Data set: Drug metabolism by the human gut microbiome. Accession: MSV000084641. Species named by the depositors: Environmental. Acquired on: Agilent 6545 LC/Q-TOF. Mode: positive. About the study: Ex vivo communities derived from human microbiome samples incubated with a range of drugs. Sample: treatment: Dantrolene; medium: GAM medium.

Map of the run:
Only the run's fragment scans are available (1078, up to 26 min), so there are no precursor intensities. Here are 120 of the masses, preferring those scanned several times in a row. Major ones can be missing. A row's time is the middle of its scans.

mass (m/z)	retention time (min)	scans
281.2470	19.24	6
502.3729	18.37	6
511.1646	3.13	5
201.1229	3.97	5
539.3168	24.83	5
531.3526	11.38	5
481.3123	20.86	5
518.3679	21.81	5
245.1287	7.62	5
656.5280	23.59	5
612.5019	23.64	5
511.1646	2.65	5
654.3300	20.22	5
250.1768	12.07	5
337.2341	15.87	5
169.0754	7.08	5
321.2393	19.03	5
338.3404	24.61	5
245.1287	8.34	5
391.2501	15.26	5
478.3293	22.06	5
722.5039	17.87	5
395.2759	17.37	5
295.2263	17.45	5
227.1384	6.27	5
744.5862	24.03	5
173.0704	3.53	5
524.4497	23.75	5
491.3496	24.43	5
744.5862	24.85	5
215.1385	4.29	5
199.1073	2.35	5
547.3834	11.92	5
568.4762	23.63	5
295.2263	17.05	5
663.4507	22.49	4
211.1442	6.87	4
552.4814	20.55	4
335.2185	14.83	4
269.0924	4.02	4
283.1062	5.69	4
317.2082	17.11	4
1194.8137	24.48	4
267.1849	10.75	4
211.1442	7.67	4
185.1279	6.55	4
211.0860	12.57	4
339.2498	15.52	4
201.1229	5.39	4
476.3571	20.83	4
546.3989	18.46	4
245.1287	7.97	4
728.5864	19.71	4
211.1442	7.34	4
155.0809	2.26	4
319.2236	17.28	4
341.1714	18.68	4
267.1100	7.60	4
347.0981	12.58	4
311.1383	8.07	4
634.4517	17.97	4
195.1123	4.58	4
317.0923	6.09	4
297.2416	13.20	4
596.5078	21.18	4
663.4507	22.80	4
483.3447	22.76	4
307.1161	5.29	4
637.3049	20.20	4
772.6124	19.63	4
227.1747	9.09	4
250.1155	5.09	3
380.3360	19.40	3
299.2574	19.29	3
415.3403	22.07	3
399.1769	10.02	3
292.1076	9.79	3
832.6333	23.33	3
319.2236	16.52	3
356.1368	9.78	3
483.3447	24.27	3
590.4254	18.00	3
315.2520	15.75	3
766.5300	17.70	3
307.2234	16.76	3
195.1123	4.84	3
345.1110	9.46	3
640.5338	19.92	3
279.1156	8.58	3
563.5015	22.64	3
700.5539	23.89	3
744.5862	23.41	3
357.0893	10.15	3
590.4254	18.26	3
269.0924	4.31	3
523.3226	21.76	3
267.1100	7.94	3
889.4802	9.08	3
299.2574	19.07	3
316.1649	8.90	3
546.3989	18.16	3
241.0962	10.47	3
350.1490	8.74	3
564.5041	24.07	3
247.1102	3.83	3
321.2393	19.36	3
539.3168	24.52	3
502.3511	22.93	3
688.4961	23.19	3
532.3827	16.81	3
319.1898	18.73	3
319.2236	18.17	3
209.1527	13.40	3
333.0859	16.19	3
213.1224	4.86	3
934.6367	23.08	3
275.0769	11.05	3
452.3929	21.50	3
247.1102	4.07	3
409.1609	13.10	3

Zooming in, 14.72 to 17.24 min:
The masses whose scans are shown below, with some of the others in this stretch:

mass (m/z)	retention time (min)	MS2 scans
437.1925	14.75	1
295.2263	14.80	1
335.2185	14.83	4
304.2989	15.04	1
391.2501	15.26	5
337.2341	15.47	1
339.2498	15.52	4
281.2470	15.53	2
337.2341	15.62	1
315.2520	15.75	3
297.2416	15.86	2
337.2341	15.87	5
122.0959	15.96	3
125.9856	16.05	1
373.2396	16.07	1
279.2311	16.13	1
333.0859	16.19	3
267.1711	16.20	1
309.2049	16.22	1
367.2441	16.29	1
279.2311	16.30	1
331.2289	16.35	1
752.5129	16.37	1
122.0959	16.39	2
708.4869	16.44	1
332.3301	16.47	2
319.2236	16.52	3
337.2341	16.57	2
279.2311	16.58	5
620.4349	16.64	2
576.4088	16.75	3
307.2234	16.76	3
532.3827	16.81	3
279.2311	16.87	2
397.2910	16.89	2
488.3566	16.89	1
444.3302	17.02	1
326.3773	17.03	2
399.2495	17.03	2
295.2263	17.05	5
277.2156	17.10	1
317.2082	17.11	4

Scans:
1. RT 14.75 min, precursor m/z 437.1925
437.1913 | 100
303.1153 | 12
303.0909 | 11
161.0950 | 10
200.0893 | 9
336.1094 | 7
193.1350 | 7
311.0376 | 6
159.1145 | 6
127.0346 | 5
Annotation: Tentative composition C24H30NaO6+. This scan alone may not settle the call.

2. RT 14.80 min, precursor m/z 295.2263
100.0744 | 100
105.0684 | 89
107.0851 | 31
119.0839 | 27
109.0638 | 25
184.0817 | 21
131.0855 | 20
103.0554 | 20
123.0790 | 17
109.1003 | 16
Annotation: Tentative composition C18H31O3+.
Peak formulas, by exact mass: m/z 105.0684 C8H9+; m/z 107.0851 C8H11+; m/z 109.0638 C7H9O+; m/z 109.1003 C8H13+; m/z 119.0839 C9H11+; m/z 123.0790 C8H11O+; m/z 131.0855 C10H11+

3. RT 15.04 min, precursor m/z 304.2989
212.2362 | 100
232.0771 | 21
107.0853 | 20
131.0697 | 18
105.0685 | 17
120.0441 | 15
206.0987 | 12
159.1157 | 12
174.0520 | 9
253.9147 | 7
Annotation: Ion formula C21H38N+; adduct and structure open. Class: Benzene and substituted derivatives.
Peak formulas, by exact mass: m/z 105.0685 C8H9+; m/z 107.0853 C8H11+; m/z 159.1157 C12H15+; m/z 212.2362 C14H30N+ (loss of C7H8)

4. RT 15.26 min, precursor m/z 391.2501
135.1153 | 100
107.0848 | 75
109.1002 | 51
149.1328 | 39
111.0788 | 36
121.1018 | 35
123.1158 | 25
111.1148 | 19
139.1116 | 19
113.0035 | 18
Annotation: Tentative composition C20H39O5S+.
Peak formulas, by exact mass: m/z 107.0848 C8H11+; m/z 109.1002 C8H13+; m/z 111.0788 C7H11O+; m/z 111.1148 C8H15+; m/z 121.1018 C9H13+; m/z 123.1158 C9H15+; m/z 135.1153 C10H15+; m/z 139.1116 C9H15O+; m/z 149.1328 C11H17+

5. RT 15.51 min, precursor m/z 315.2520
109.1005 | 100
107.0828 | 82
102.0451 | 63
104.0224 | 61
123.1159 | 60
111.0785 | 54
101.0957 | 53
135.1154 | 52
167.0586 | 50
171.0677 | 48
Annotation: Tentative composition C18H35O4+. This scan alone may not settle the call. Much of the strong signal is not assigned to this ion.

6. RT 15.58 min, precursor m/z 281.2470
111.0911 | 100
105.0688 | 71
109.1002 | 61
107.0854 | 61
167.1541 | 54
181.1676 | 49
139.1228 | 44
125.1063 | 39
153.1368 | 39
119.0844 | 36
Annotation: Ion formula C18H33O2+; adduct and structure open. This scan alone may not settle the call.

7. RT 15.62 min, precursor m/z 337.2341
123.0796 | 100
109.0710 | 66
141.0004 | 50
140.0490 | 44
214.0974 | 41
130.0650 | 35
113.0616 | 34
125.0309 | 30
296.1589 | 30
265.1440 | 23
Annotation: Tentative composition C18H34NaO4+. This ion alone may not settle the call. Much of the strong signal is not assigned to this ion.

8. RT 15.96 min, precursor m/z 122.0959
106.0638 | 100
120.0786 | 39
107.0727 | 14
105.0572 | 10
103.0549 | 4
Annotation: Tentatively N,N-Dimethylaniline, CN(C)c1ccccc1 or a related isomer (C8H11N, [M+H]+). Class: Pyridines and derivatives.
Peak formulas, by exact mass: m/z 106.0638 C7H8N+ (loss of CH4)
Structure candidates for C8H11N [M+H]+, most likely first: N,N-Dimethylaniline, CN(C)c1ccccc1, p=0.29; 2,4,6-Trimethylpyridine, Cc1cc(C)nc(C)c1, p=0.05; none of these, p=0.66

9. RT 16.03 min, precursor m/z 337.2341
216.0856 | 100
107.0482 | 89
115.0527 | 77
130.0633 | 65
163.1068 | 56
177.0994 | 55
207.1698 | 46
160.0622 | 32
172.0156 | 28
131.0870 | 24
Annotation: Tentative composition C18H34NaO4+. This ion alone may not settle the call. Much of the strong signal is not assigned to this ion.

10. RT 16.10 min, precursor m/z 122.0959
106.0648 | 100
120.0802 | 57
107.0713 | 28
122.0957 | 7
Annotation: Tentatively N,N-Dimethylaniline, CN(C)c1ccccc1 or a related isomer (C8H11N, [M+H]+). Class: Pyridines and derivatives.
Peak formulas, by exact mass: m/z 106.0648 C7H8N+ (loss of CH4); m/z 122.0957 precursor
Structure candidates for C8H11N [M+H]+, most likely first: N,N-Dimethylaniline, CN(C)c1ccccc1, p=0.29; 2,4,6-Trimethylpyridine, Cc1cc(C)nc(C)c1, p=0.05; none of these, p=0.66

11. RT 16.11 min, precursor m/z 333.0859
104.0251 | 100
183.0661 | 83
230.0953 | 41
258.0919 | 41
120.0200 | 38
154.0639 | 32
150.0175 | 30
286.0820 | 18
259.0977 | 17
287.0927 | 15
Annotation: C19H13N2O4+; most likely C19H12N2O4 as [M+H]+. No structure assigned.
Peak formulas, by exact mass: m/z 150.0175 C7H4NO3+; m/z 154.0639 C11H8N+; m/z 230.0953 C17H12N+; m/z 258.0919 C18H12NO+ (loss of CHNO3)
Structure candidates for C19H12N2O4 [M+H]+, most likely first: (4-nitrophenyl)-phenoxazin-10-ylmethanone, O=C(c1ccc([N+](=O)[O-])cc1)N1c2ccccc2Oc2ccccc21, p=0.43; 3-[[5-(4-nitrophenyl)furan-2-yl]methylidene]-1H-indol-2-one, O=C1Nc2ccccc2C1=Cc1ccc(-c2ccc([N+](=O)[O-])cc2)o1, p=0.06; none of these, p=0.51

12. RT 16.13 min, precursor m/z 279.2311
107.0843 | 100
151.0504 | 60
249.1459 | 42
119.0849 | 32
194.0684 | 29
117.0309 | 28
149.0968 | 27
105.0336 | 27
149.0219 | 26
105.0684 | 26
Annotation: Tentative composition C18H31O2+. Much of the strong signal is not assigned to this ion.

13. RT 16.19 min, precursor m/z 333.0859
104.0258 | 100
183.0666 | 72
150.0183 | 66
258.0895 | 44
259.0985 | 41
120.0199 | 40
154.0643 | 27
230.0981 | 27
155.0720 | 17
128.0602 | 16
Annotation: C19H13N2O4+; most likely C19H12N2O4 as [M+H]+. No structure assigned.
Peak formulas, by exact mass: m/z 150.0183 C7H4NO3+; m/z 154.0643 C11H8N+; m/z 258.0895 C18H12NO+ (loss of CHNO3)
Structure candidates for C19H12N2O4 [M+H]+, most likely first: (4-nitrophenyl)-phenoxazin-10-ylmethanone, O=C(c1ccc([N+](=O)[O-])cc1)N1c2ccccc2Oc2ccccc21, p=0.43; 3-[[5-(4-nitrophenyl)furan-2-yl]methylidene]-1H-indol-2-one, O=C1Nc2ccccc2C1=Cc1ccc(-c2ccc([N+](=O)[O-])cc2)o1, p=0.06; none of these, p=0.51

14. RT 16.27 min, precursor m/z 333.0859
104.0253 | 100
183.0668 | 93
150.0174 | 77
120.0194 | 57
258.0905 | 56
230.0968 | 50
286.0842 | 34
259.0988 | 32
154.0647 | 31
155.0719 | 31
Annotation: C19H13N2O4+; most likely C19H12N2O4 as [M+H]+. No structure assigned.
Peak formulas, by exact mass: m/z 150.0174 C7H4NO3+; m/z 154.0647 C11H8N+; m/z 230.0968 C17H12N+; m/z 258.0905 C18H12NO+ (loss of CHNO3)
Structure candidates for C19H12N2O4 [M+H]+, most likely first: (4-nitrophenyl)-phenoxazin-10-ylmethanone, O=C(c1ccc([N+](=O)[O-])cc1)N1c2ccccc2Oc2ccccc21, p=0.43; 3-[[5-(4-nitrophenyl)furan-2-yl]methylidene]-1H-indol-2-one, O=C1Nc2ccccc2C1=Cc1ccc(-c2ccc([N+](=O)[O-])cc2)o1, p=0.06; none of these, p=0.51

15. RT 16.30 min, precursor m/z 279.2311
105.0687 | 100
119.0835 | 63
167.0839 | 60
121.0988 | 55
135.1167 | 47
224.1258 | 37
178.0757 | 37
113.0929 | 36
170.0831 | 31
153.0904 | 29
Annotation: C18H31O2+; most likely C18H30O2 as [M+H]+. No structure assigned. Much of the strong signal is not assigned to this ion.

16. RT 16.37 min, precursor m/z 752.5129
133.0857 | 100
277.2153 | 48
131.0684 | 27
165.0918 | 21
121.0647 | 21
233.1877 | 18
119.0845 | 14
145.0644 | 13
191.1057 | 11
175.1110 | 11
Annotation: Tentative composition C38H74NO13+. The call may need more than this one scan.
Peak formulas, by exact mass: m/z 119.0845 C9H11+; m/z 121.0647 C8H9O+; m/z 131.0684 C6H11O3+; m/z 133.0857 C6H13O3+; m/z 145.0644 C10H9O+; m/z 175.1110 C12H15O+; m/z 191.1057 C12H15O2+; m/z 233.1877 C16H25O+; m/z 277.2153 C18H29O2+
Structure candidates for C38H70O13 [M+NH4]+, most likely first: CC(C)(C)CC(C)(C)c1ccc(OCCOCCOCCOCCOCCOCCOCCOCCOCCOCCOCCOCCO)cc1, p=0.17; CCCCCCCCc1ccc(OCCOCCOCCOCCOCCOCCOCCOCCOCCOCCOCCOCCO)cc1, p=0.06; none of these, p=0.77

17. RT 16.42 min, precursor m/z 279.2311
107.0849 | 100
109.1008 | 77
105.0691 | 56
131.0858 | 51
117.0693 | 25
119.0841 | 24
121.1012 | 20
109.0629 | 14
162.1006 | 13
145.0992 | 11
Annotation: Ion formula C18H31O2+; adduct and structure open.
Peak formulas, by exact mass: m/z 105.0691 C8H9+; m/z 107.0849 C8H11+; m/z 109.0629 C7H9O+; m/z 109.1008 C8H13+; m/z 117.0693 C9H9+; m/z 119.0841 C9H11+; m/z 121.1012 C9H13+; m/z 131.0858 C10H11+; m/z 145.0992 C11H13+

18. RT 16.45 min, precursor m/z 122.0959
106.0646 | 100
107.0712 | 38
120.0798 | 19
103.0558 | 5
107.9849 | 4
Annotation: Tentatively N,N-Dimethylaniline, CN(C)c1ccccc1 or a related isomer (C8H11N, [M+H]+). Class: Pyridines and derivatives.
Peak formulas, by exact mass: m/z 106.0646 C7H8N+ (loss of CH4)
Structure candidates for C8H11N [M+H]+, most likely first: N,N-Dimethylaniline, CN(C)c1ccccc1, p=0.29; 2,4,6-Trimethylpyridine, Cc1cc(C)nc(C)c1, p=0.05; none of these, p=0.66

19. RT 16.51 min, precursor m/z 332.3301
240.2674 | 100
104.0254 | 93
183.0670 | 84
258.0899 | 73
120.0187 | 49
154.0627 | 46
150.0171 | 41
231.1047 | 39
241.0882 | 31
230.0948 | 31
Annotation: Tentative composition C23H42N+. Much of the strong signal is not assigned to this ion.

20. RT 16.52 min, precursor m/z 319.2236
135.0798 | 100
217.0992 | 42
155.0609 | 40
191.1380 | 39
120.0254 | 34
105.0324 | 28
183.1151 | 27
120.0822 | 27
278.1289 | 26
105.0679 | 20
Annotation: No confident match or formula.

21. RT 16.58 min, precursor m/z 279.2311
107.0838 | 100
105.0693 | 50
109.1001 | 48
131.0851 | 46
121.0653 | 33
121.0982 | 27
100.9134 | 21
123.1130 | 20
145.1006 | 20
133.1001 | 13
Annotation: Ion formula C18H31O2+; adduct and structure open.
Peak formulas, by exact mass: m/z 105.0693 C8H9+; m/z 107.0838 C8H11+; m/z 109.1001 C8H13+; m/z 121.0653 C8H9O+; m/z 131.0851 C10H11+; m/z 133.1001 C10H13+; m/z 145.1006 C11H13+

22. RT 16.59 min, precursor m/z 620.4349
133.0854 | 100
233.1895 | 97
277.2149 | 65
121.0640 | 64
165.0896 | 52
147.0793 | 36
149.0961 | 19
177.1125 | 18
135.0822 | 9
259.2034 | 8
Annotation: C32H62NO10+; most likely C32H58O10 as [M+NH4]+. No structure assigned. Class: Benzene and substituted derivatives.
Peak formulas, by exact mass: m/z 121.0640 C8H9O+; m/z 133.0854 C6H13O3+; m/z 147.0793 C10H11O+; m/z 149.0961 C10H13O+; m/z 165.0896 C10H13O2+; m/z 177.1125 C8H17O4+; m/z 233.1895 C16H25O+; m/z 259.2034 C18H27O+; m/z 277.2149 C18H29O2+
Structure candidates for C32H58O10 [M+NH4]+, most likely first: Igepal CA, CC(C)(C)CC(C)(C)c1ccc(OCCOCCOCCOCCOCCOCCOCCOCCOCCO)cc1, p=0.44; CCCCCCCCc1ccc(OCCOCCOCCOCCOCCOCCOCCOCCOCCO)cc1, p=0.14; none of these, p=0.42

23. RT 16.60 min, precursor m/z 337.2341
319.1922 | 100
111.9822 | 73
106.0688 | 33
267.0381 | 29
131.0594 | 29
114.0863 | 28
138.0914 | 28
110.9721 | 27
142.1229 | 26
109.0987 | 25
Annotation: Fragments with one fitting formula: 142.1229 C8H16NO+.

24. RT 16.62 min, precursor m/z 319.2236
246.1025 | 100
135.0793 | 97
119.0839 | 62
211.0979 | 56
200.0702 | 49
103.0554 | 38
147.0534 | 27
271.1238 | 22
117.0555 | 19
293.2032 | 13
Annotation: Tentative composition C18H32NaO3+. This ion alone may not settle the call. Much of the strong signal is not assigned to this ion.

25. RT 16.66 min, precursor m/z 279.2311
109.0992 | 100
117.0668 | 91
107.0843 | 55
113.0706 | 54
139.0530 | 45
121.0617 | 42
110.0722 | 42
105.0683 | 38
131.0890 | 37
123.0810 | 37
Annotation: Tentative composition C18H31O2+. Much of the strong signal is not assigned to this ion.

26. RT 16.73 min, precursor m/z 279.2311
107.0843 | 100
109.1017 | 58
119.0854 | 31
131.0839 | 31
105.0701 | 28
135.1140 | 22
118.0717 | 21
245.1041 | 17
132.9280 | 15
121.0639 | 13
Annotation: Ion formula C18H31O2+; adduct and structure open. This scan alone may not settle the call.
Peak formulas, by exact mass: m/z 105.0701 C8H9+; m/z 107.0843 C8H11+; m/z 109.1017 C8H13+; m/z 119.0854 C9H11+; m/z 121.0639 C8H9O+; m/z 131.0839 C10H11+

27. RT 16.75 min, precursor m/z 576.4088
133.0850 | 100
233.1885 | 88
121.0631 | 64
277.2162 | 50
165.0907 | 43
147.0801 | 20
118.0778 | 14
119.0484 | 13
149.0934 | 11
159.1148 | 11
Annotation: Tentatively Anapoe-X-114, CC(C)(C)CC(C)(C)c1ccc(OCCOCCOCCOCCOCCOCCOCCOCCO)cc1 (C30H54O9, [M+NH4]+).
Peak formulas, by exact mass: m/z 119.0484 C8H7O+; m/z 121.0631 C8H9O+; m/z 133.0850 C6H13O3+; m/z 147.0801 C10H11O+; m/z 159.1148 C12H15+; m/z 165.0907 C10H13O2+; m/z 233.1885 C16H25O+; m/z 277.2162 C18H29O2+
Structure candidates for C30H54O9 [M+NH4]+, most likely first: Anapoe-X-114, CC(C)(C)CC(C)(C)c1ccc(OCCOCCOCCOCCOCCOCCOCCOCCO)cc1, p=0.56; none of these, p=0.44

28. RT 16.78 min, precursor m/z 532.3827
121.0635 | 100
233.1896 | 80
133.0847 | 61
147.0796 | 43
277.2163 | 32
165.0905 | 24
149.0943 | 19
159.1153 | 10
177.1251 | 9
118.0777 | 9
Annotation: Tentatively CC(C)(C)CC(C)(C)c1ccc(OCCOCCOCCOCCOCCOCCOCCO)cc1 (C28H50O8, [M+NH4]+). Class: Benzene and substituted derivatives.
Peak formulas, by exact mass: m/z 121.0635 C8H9O+; m/z 147.0796 C10H11O+; m/z 149.0943 C10H13O+; m/z 159.1153 C12H15+; m/z 165.0905 C10H13O2+; m/z 177.1251 C12H17O+; m/z 233.1896 C16H25O+; m/z 277.2163 C18H29O2+
Structure candidates for C28H50O8 [M+NH4]+, most likely first: CC(C)(C)CC(C)(C)c1ccc(OCCOCCOCCOCCOCCOCCOCCO)cc1, p=0.62; CCCCCCCCc1ccc(OCCOCCOCCOCCOCCOCCOCCO)cc1, p=0.07; none of these, p=0.31

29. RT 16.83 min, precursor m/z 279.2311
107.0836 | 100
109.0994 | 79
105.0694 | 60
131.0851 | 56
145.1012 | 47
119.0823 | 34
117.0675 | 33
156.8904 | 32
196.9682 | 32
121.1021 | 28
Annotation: Ion formula C18H31O2+; adduct and structure open. This scan alone may not settle the call.
Peak formulas, by exact mass: m/z 105.0694 C8H9+; m/z 107.0836 C8H11+; m/z 109.0994 C8H13+; m/z 131.0851 C10H11+; m/z 145.1012 C11H13+

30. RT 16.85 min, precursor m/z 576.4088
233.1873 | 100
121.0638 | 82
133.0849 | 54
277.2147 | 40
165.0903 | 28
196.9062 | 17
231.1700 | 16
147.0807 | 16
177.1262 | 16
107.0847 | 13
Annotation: C30H58NO9+; most likely C30H54O9 as [M+NH4]+. No structure assigned. This scan alone may not settle the call.
Peak formulas, by exact mass: m/z 107.0847 C8H11+; m/z 121.0638 C8H9O+; m/z 133.0849 C6H13O3+; m/z 147.0807 C10H11O+; m/z 165.0903 C10H13O2+; m/z 177.1262 C12H17O+; m/z 233.1873 C16H25O+; m/z 277.2147 C18H29O2+
Structure candidates for C30H54O9 [M+NH4]+, most likely first: Anapoe-X-114, CC(C)(C)CC(C)(C)c1ccc(OCCOCCOCCOCCOCCOCCOCCOCCO)cc1, p=0.43; none of these, p=0.57

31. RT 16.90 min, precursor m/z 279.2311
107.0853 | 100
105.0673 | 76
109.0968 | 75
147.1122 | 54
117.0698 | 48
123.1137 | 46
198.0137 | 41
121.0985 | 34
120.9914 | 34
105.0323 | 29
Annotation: Ion formula C18H31O2+; adduct and structure open. Much of the strong signal is not assigned to this ion.

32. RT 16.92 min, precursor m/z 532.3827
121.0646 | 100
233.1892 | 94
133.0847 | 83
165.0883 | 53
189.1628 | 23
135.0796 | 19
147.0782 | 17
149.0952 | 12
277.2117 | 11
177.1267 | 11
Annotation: Tentatively CC(C)(C)CC(C)(C)c1ccc(OCCOCCOCCOCCOCCOCCOCCO)cc1 (C28H50O8, [M+NH4]+).
Peak formulas, by exact mass: m/z 121.0646 C8H9O+; m/z 135.0796 C9H11O+; m/z 149.0952 C10H13O+; m/z 177.1267 C12H17O+; m/z 189.1628 C14H21+; m/z 233.1892 C16H25O+
Structure candidates for C28H50O8 [M+NH4]+, most likely first: CC(C)(C)CC(C)(C)c1ccc(OCCOCCOCCOCCOCCOCCOCCO)cc1, p=0.59; CCCCCCCCc1ccc(OCCOCCOCCOCCOCCOCCOCCO)cc1, p=0.07; none of these, p=0.34

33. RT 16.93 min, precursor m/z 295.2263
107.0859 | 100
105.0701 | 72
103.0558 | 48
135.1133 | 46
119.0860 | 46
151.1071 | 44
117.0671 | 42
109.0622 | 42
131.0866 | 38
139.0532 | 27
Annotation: C18H31O3+; most likely C18H30O3 as [M+H]+. No structure assigned.

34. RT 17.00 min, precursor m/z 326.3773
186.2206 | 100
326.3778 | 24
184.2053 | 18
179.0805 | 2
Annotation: Didecyl-dimethylammonium, CCCCCCCCCC[N+](C)(C)CCCCCCCCCC or a close isomer (C22H48N, [M]+). Class: Organonitrogen compounds.
Peak formulas, by exact mass: m/z 184.2053 C12H26N+; m/z 186.2206 C12H28N+; m/z 326.3778 precursor

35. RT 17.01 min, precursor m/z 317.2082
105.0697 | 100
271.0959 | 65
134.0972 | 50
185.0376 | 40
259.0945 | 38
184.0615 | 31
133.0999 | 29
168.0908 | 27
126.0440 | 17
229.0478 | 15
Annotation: Comes out with scan 33, and the two masses fit one molecule, C18H30O3, as [M+H]+ there and [M+Na]+ here. So this ion is probably C18H30NaO3+.

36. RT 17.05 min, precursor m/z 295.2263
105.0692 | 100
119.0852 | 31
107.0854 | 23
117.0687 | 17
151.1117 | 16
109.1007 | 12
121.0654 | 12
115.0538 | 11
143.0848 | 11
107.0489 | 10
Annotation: C18H31O3+; most likely C18H30O3 as [M+H]+. No structure assigned.
Peak formulas, by exact mass: m/z 105.0692 C8H9+; m/z 107.0489 C7H7O+; m/z 107.0854 C8H11+; m/z 109.1007 C8H13+; m/z 115.0538 C9H7+; m/z 117.0687 C9H9+; m/z 119.0852 C9H11+; m/z 121.0654 C8H9O+; m/z 143.0848 C11H11+; m/z 151.1117 C10H15O+

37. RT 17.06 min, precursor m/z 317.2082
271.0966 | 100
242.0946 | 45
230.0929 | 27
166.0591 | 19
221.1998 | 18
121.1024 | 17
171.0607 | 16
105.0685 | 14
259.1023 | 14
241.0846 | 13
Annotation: Comes out with scan 33, and together they fit one molecule, C18H30O3, as [M+H]+ there and [M+Na]+ here. The ion is then C18H30NaO3+.

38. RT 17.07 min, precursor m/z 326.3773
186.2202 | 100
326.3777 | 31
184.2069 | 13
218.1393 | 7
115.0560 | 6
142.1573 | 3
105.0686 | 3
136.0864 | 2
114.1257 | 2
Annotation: [M]+ of C22H48N; probably Didecyl-dimethylammonium, CCCCCCCCCC[N+](C)(C)CCCCCCCCCC or a near isomer. Class: Organonitrogen compounds. This scan alone may not settle the call.
Peak formulas, by exact mass: m/z 186.2202 C12H28N+; m/z 326.3777 precursor

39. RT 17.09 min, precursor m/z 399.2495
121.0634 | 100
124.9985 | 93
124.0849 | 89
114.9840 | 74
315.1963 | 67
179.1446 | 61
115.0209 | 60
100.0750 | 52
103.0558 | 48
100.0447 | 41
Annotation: Tentative composition C18H40O7P+. This scan alone may not settle the call. Much of the strong signal is not assigned to this ion.

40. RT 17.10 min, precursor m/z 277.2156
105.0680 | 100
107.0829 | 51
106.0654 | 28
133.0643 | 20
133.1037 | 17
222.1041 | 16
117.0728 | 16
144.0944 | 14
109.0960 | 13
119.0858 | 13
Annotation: Ion formula C18H29O2+; adduct and structure open. This ion alone may not settle the call.
Peak formulas, by exact mass: m/z 105.0680 C8H9+; m/z 119.0858 C9H11+; m/z 133.0643 C9H9O+

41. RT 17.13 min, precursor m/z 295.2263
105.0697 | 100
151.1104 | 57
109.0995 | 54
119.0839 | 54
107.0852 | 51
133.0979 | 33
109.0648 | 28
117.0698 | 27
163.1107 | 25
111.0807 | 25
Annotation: C18H31O3+; most likely C18H30O3 as [M+H]+. No structure assigned.
Peak formulas, by exact mass: m/z 105.0697 C8H9+; m/z 107.0852 C8H11+; m/z 109.0648 C7H9O+; m/z 109.0995 C8H13+; m/z 111.0807 C7H11O+; m/z 117.0698 C9H9+; m/z 119.0839 C9H11+; m/z 151.1104 C10H15O+; m/z 163.1107 C11H15O+

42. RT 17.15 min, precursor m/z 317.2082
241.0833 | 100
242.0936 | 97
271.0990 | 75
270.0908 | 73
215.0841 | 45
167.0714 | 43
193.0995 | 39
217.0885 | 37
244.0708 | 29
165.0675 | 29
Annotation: This mass peaks at the same time as that of scan 33, and the two masses fit one molecule, C18H30O3, as [M+H]+ there and [M+Na]+ here. That would make the ion C18H30NaO3+.

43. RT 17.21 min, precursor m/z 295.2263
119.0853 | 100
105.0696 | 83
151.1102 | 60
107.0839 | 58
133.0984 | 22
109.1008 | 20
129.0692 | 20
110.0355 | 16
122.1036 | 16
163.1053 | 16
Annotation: C18H31O3+; most likely C18H30O3 as [M+H]+. No structure assigned.
Peak formulas, by exact mass: m/z 105.0696 C8H9+; m/z 107.0839 C8H11+; m/z 109.1008 C8H13+; m/z 119.0853 C9H11+; m/z 129.0692 C10H9+; m/z 151.1102 C10H15O+

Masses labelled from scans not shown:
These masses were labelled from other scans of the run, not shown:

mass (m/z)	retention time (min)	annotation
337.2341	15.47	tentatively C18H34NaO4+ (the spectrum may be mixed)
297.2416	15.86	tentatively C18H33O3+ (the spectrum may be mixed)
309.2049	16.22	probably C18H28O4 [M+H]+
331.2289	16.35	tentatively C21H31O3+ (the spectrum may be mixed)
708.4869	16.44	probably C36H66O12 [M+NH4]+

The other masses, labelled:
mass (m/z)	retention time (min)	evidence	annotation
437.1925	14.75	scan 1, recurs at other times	tentatively C24H30NaO6+ (perhaps background, or a peak's tail)
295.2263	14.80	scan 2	tentatively C18H31O3+
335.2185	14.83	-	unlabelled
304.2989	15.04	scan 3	C21H38N+
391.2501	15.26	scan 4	tentatively C20H39O5S+
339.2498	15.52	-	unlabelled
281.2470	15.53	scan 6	probably C18H33O2+
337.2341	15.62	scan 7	tentatively C18H34NaO4+ (the spectrum may be mixed)
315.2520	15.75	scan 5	tentatively C18H35O4+ (the spectrum may be mixed)
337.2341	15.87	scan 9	tentatively C18H34NaO4+ (the spectrum may be mixed)
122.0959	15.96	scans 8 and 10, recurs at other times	tentatively N,N-Dimethylaniline or an isomer, C8H11N [M+H]+, usually a lab contaminant (perhaps background, or a peak's tail)
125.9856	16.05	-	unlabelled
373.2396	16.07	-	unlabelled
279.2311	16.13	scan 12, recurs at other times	tentatively C18H31O2+ (the spectrum may be mixed) (perhaps background, or a peak's tail)
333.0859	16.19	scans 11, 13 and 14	probably C19H12N2O4 [M+H]+
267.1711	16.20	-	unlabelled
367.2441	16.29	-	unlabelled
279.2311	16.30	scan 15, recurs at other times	probably C18H30O2 [M+H]+ (the spectrum may be mixed) (perhaps background, or a peak's tail)
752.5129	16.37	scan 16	tentatively C38H74NO13+
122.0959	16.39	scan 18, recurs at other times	tentatively N,N-Dimethylaniline or an isomer, C8H11N [M+H]+, usually a lab contaminant (perhaps background, or a peak's tail)
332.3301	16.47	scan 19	tentatively C23H42N+ (the spectrum may be mixed)
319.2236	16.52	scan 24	tentatively C18H32NaO3+ (the spectrum may be mixed)
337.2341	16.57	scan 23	unlabelled
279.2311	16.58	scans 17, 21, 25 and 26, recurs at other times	C18H31O2+ (perhaps background, or a peak's tail)
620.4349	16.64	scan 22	probably C32H58O10 [M+NH4]+, in a PEG-type series, so probably a contaminant
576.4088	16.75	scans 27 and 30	tentatively Anapoe-X-114, C30H54O9 [M+NH4]+, usually a lab contaminant
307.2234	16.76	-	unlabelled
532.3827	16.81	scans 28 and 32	tentatively CC(C)(C)CC(C)(C)c1ccc(OCCOCCOCCOCCOCCOCCOCCO)cc1, C28H50O8 [M+NH4]+, usually a lab contaminant
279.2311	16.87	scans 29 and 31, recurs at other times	probably C18H31O2+ (perhaps background, or a peak's tail)
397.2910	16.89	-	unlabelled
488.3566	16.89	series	likely an ethoxylated polymer, in a series with steps of C2H4O
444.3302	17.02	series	likely an ethoxylated polymer, in a series with steps of C2H4O
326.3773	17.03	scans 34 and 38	Didecyl-dimethylammonium or an isomer, C22H48N [M]+, usually a lab contaminant
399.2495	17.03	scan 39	tentatively C18H40O7P+ (the spectrum may be mixed)
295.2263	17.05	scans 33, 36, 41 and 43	probably C18H30O3 [M+H]+
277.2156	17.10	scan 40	probably C18H29O2+
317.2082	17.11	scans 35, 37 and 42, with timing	probably [M+Na]+ of the molecule that gives 295.2263 (C18H30O3)

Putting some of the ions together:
- At 17.05 min, 2 masses probably come from one molecule, C18H30O3: 295.2263 [M+H]+ and 317.2082 [M+Na]+.